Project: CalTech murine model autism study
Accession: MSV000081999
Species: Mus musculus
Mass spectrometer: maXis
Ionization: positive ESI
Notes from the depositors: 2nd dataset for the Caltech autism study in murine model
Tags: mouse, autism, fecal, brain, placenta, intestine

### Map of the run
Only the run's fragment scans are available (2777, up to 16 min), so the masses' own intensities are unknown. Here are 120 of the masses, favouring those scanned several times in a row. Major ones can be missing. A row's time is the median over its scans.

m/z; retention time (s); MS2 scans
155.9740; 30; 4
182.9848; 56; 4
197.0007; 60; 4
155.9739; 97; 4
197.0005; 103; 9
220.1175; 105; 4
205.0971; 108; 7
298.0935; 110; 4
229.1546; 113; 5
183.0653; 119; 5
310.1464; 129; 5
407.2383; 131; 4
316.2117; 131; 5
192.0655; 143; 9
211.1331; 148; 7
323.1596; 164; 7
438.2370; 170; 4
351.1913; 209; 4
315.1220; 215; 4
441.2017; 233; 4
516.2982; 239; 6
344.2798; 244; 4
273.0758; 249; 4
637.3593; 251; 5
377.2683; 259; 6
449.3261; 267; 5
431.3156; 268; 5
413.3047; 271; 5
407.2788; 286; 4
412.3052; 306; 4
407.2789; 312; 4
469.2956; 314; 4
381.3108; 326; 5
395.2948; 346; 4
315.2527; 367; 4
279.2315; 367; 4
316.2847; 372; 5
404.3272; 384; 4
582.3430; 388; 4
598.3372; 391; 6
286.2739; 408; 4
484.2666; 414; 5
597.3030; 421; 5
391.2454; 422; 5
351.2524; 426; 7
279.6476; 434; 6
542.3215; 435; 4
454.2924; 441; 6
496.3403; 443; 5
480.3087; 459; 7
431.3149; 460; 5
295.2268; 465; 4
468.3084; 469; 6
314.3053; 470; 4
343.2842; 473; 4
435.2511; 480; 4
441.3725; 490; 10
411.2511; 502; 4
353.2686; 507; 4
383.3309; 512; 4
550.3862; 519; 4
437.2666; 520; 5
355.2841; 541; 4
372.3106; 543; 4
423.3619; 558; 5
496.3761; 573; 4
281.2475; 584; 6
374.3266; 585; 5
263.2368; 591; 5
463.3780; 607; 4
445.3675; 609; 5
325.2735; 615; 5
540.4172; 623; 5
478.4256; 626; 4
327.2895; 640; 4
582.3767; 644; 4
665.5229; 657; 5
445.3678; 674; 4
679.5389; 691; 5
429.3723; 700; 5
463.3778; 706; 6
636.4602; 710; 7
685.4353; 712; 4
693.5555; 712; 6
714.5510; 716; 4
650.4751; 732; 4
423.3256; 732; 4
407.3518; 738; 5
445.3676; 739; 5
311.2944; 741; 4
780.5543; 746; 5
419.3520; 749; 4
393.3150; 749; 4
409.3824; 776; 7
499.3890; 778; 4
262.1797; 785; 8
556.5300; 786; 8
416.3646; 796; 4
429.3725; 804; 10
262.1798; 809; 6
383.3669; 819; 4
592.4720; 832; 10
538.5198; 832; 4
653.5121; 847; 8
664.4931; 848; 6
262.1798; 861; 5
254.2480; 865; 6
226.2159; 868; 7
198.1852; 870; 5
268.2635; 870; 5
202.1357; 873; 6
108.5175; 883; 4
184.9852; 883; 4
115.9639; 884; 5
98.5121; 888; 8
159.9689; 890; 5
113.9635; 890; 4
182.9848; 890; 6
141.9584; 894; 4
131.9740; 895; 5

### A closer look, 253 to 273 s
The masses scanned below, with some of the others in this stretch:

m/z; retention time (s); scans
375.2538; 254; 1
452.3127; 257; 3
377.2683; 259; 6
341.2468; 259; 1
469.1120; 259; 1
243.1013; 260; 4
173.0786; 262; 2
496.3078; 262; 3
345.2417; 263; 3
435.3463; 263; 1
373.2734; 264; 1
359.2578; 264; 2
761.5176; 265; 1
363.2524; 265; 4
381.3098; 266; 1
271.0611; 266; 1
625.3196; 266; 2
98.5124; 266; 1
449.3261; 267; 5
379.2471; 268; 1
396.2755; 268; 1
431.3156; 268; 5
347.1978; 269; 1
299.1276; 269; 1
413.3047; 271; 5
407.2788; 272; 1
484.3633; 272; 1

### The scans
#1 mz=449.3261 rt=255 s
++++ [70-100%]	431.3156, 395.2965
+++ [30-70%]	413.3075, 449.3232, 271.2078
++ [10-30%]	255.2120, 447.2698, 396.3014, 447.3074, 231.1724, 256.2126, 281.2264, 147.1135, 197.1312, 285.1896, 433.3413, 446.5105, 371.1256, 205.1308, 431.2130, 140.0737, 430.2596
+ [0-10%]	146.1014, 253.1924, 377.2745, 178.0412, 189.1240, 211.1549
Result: Tentative composition C27H45O5+.

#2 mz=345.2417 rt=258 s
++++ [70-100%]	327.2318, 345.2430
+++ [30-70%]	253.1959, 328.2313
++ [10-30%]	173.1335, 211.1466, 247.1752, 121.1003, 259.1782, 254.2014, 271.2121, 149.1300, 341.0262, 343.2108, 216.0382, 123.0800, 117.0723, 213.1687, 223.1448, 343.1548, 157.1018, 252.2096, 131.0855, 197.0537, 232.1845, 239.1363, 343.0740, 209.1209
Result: Ion formula C22H33O3+; adduct and structure open.

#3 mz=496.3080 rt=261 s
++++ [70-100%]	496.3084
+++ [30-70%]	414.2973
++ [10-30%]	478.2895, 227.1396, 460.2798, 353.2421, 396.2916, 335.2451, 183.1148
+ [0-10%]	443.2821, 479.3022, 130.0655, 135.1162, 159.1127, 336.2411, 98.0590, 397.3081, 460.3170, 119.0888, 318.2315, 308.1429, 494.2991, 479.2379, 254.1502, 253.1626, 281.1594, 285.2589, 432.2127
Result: Tentative composition C27H46NO5S+. A better scan would help confirm this.

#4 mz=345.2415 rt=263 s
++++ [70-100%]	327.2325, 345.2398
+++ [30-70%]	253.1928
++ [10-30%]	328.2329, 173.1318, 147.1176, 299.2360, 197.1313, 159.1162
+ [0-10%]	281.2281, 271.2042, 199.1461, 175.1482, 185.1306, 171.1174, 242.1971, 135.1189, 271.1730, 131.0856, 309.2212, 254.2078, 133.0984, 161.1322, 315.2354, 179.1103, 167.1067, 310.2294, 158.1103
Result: Neutral losses: CH2O2 to 299.2360. By mass alone: 173.1318 C13H17+, 171.1174 C13H15+, 167.1067 C10H15O2+, 161.1322 C12H17+, 159.1162 C12H15+, 131.0856 C10H11+.

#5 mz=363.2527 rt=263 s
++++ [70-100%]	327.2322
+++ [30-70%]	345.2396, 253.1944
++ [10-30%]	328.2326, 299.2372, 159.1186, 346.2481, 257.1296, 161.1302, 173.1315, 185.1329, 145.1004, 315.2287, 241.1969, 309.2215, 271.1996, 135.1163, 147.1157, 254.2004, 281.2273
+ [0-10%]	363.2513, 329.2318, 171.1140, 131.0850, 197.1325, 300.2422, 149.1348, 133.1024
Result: Ion formula C22H35O4+; adduct and structure open. A better scan would help confirm this.
Peaks:
131.0850 C10H11+
135.1163 C10H15+
145.1004 C11H13+
173.1315 C13H17+
185.1329 C14H17+
197.1325 C15H17+
253.1944 C19H25+
281.2273 C21H29+
299.2372 C21H31O+ loss of CH2O2 + H2O
309.2215 C22H29O+ loss of 3 H2O
327.2322 C22H31O2+ loss of 2 H2O
363.2513 precursor
Possible structures for C22H34O4 [M+H]+ (probability):
CC(C(=O)O)C1CCC2C3CCC4CC(O)CCC4(C)C3C(=O)CC12C: 0.09
CC1C(=O)OC2CC3C4CCC5CC(O)C(O)CC5(C)C4CCC3(C)C21: 0.05
other: 0.86

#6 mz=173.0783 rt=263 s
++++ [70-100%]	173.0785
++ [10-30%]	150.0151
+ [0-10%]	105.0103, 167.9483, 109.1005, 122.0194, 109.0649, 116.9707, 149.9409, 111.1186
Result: Tentative composition C6H14NaO4+. This spectrum alone may not be enough to confirm it.

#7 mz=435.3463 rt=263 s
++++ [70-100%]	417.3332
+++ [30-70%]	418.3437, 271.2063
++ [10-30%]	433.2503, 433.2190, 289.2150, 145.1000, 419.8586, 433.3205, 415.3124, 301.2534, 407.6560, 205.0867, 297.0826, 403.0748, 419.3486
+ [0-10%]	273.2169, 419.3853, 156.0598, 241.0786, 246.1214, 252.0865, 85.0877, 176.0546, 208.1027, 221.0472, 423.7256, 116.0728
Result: Ion formula C27H47O4+; adduct and structure open.

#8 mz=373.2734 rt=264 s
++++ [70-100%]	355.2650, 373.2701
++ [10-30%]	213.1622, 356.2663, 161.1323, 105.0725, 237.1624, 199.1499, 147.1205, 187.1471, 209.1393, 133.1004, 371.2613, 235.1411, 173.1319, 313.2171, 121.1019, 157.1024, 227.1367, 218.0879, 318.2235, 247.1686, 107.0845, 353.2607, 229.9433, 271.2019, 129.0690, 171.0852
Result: By mass alone: 173.1319 C13H17+, 161.1323 C12H17+.

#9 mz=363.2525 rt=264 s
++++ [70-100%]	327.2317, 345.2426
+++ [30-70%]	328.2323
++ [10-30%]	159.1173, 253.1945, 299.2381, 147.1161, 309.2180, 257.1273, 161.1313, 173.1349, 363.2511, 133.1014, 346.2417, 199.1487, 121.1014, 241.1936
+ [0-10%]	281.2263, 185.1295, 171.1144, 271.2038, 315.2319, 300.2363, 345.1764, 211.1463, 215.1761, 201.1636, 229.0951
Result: Likely formula C22H34O4 ([M+H]+, ion C22H35O4+). Likely class: Steroids and steroid derivatives.
Peaks:
121.1014 C9H13+
133.1014 C10H13+
147.1161 C11H15+
159.1173 C12H15+
199.1487 C15H19+
201.1636 C15H21+
253.1945 C19H25+
281.2263 C21H29+
315.2319 C21H31O2+ loss of CH4O2
327.2317 C22H31O2+ loss of 2 H2O
345.2426 C22H33O3+ loss of H2O
363.2511 precursor
Possible structures (probability):
CC1C(=O)OC2CC3C4CCC5CC(O)C(O)CC5(C)C4CCC3(C)C21 as [M+H]+: 0.07
Dinorhyocholic acid, CC(C(=O)O)C1CCC2C3C(O)C(O)C4CC(O)CCC4(C)C3CCC12C as [M+H-H2O]+: 0.07
other: 0.86

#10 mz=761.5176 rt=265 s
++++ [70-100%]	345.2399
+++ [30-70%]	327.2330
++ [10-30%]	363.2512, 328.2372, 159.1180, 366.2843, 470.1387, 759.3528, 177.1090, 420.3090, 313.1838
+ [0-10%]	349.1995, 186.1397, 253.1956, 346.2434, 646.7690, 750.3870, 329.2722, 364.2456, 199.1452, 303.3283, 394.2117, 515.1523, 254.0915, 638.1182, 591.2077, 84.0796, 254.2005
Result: Tentative composition C44H73O10+. A better scan would help confirm this.

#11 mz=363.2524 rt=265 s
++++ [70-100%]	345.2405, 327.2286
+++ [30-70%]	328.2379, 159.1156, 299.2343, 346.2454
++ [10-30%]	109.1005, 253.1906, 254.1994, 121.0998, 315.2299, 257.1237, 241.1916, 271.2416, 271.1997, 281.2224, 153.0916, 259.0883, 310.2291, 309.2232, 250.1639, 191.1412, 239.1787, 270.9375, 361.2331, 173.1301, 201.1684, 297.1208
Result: Likely formula C22H34O4 ([M+H]+, ion C22H35O4+).

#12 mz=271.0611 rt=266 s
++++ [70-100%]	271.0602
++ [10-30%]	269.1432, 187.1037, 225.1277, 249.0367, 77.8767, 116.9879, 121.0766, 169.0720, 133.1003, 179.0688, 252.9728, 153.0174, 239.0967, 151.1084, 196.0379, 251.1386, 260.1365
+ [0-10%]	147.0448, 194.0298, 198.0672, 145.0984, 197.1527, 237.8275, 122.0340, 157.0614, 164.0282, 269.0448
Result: By mass alone: 169.0720 C6H9N4O2+, 121.0766 C7H9N2+.

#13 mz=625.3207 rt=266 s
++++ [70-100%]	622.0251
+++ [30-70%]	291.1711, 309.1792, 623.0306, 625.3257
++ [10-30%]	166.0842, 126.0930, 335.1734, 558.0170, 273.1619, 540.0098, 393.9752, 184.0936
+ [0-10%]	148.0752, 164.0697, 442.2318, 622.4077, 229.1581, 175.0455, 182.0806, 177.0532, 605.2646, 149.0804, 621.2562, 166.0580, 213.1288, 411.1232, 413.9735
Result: Tentative composition C33H45N4O8+. This spectrum alone may not be enough to confirm it.

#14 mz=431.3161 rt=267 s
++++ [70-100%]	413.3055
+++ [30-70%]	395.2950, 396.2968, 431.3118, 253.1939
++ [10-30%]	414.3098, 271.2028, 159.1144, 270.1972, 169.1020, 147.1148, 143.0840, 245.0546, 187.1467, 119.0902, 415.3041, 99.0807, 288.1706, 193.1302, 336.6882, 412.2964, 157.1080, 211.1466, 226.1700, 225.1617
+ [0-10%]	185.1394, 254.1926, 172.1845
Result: Ion formula C27H43O4+; adduct and structure open.

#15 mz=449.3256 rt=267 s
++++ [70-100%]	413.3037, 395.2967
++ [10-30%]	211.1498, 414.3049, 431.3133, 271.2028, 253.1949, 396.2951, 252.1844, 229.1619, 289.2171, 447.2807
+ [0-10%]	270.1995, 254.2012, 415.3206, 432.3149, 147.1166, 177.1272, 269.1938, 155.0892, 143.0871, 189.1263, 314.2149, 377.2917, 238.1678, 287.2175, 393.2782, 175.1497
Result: Ion formula C27H45O5+; adduct and structure open. A better scan would help confirm this.

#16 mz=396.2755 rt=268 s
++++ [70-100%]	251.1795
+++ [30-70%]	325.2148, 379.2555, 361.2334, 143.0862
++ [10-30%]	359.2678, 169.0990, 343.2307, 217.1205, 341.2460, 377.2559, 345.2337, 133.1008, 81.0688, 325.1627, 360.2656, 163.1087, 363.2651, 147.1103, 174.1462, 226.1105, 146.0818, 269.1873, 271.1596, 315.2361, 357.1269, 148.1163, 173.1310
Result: By mass alone: 133.1008 C10H13+.

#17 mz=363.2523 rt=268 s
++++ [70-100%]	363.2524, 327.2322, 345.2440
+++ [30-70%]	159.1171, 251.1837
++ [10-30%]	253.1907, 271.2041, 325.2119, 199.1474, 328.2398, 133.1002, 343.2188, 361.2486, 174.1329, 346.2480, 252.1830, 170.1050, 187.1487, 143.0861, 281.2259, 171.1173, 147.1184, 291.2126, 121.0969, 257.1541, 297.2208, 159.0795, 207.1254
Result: Ion formula C22H35O4+; adduct and structure open.

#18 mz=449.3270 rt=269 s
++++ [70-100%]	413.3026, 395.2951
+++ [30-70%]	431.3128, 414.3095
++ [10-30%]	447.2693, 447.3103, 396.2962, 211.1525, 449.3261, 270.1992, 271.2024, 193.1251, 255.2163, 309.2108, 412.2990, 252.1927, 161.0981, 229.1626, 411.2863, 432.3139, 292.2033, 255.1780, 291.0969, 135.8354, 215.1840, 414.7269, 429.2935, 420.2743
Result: Tentative composition C27H45O5+.

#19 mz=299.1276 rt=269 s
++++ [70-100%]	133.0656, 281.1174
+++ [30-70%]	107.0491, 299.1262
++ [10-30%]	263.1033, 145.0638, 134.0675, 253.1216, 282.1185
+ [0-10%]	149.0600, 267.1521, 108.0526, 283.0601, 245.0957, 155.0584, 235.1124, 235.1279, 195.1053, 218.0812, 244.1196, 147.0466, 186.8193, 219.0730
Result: [M+H]+ of C18H18O4; best candidate, uncertain: Enterolactone, O=C1OCC(Cc2cccc(O)c2)C1Cc1cccc(O)c1. A better scan would help confirm this.
Peaks:
107.0491 C7H7O+
133.0656 C9H9O+
145.0638 C10H9O+
149.0600 C9H9O2+
235.1124 C17H15O+ loss of CH2O2 + H2O
245.0957 C18H13O+ loss of 3 H2O
253.1216 C17H17O2+ loss of CH2O2
281.1174 C18H17O3+ loss of H2O
299.1262 precursor
Possible structures for C18H18O4 [M+H]+ (probability):
Enterolactone, O=C1OCC(Cc2cccc(O)c2)C1Cc1cccc(O)c1: 0.53
other: 0.47

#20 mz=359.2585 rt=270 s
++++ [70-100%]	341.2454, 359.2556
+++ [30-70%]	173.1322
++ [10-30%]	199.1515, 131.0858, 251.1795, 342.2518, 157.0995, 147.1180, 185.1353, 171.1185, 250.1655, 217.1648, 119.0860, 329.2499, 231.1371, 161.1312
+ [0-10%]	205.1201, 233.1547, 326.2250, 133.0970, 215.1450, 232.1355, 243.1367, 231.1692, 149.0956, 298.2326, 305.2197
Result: By mass alone: 173.1322 C13H17+, 149.0956 C10H13O+, 133.0970 C5H13N2O2+, 131.0858 C10H11+, 119.0860 C9H11+.

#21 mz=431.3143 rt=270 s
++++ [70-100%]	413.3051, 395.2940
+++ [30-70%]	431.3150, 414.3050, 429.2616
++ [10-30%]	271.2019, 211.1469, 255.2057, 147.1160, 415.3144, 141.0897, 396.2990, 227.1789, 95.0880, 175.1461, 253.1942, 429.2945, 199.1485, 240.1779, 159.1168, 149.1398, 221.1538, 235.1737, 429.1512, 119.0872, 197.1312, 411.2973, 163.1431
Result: Ion formula C27H43O4+; adduct and structure open.

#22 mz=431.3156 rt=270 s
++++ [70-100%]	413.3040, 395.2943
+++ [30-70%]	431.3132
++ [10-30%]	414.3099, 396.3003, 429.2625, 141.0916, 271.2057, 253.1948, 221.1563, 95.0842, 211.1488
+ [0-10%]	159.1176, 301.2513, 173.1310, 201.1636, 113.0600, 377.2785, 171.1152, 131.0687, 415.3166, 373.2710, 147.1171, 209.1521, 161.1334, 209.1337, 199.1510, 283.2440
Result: Ion formula C27H43O4+; adduct and structure open. Likely class: Steroids and steroid derivatives.
Peaks:
113.0600 C6H9O2+
141.0916 C8H13O2+
147.1171 C11H15+
159.1176 C12H15+
161.1334 C12H17+
201.1636 C15H21+
211.1488 C16H19+
253.1948 C19H25+
271.2057 C19H27O+
301.2513 C21H33O+
395.2943 C27H39O2+ loss of 2 H2O
413.3040 C27H41O3+ loss of H2O
431.3132 precursor

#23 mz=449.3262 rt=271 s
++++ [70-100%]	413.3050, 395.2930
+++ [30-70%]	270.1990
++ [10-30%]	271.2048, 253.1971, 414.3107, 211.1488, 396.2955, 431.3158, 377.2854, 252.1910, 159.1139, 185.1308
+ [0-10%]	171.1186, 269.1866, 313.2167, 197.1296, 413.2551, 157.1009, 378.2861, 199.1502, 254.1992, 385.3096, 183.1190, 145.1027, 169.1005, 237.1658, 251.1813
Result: Ion formula C27H45O5+; adduct and structure open. Likely class: Steroids and steroid derivatives.
Peaks:
157.1009 C12H13+
169.1005 C13H13+
211.1488 C16H19+
271.2048 C19H27O+
385.3096 C26H41O2+ loss of CH2O2 + H2O
395.2930 C27H39O2+ loss of 3 H2O
413.3050 C27H41O3+ loss of 2 H2O
431.3158 C27H43O4+ loss of H2O
Possible structures for C27H46O6 [M+H-H2O]+ (probability):
CC(CCCC(C)C1C(O)CC2C3C(O)CC4CC(O)CCC4(C)C3CC(O)C21C)C(=O)O: 0.10
other: 0.90

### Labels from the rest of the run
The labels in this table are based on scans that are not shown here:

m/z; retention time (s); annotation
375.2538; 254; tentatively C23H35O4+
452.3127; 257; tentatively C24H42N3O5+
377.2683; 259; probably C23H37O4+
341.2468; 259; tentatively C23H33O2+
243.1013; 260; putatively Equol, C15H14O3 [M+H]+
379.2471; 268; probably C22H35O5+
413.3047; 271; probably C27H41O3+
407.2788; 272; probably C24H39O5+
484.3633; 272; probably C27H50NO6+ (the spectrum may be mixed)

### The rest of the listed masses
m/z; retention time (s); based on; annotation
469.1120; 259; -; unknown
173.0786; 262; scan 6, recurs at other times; tentatively C6H14NaO4+ (perhaps background, or a peak's tail)
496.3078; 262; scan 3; tentatively C27H46NO5S+
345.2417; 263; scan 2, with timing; probably [M+H-H2O]+ of the molecule that gives 363.2524 (C22H34O4)
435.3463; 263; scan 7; probably C27H47O4+
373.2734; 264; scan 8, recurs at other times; unknown (perhaps background, or a peak's tail)
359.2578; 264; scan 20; unknown
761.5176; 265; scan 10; tentatively C44H73O10+
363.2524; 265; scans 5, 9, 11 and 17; probably C22H34O4 [M+H]+
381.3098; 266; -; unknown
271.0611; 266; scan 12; unknown
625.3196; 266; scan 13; tentatively C33H45N4O8+
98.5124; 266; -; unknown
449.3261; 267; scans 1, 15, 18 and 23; tentatively C27H45O5+
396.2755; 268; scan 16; unknown
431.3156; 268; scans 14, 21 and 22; probably C27H43O4+
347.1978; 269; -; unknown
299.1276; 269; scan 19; tentatively Enterolactone, C18H18O4 [M+H]+

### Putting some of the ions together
- At 265 s, 2 masses probably come from one molecule, C22H34O4: 363.2524 [M+H]+ and 345.2417 [M+H-H2O]+.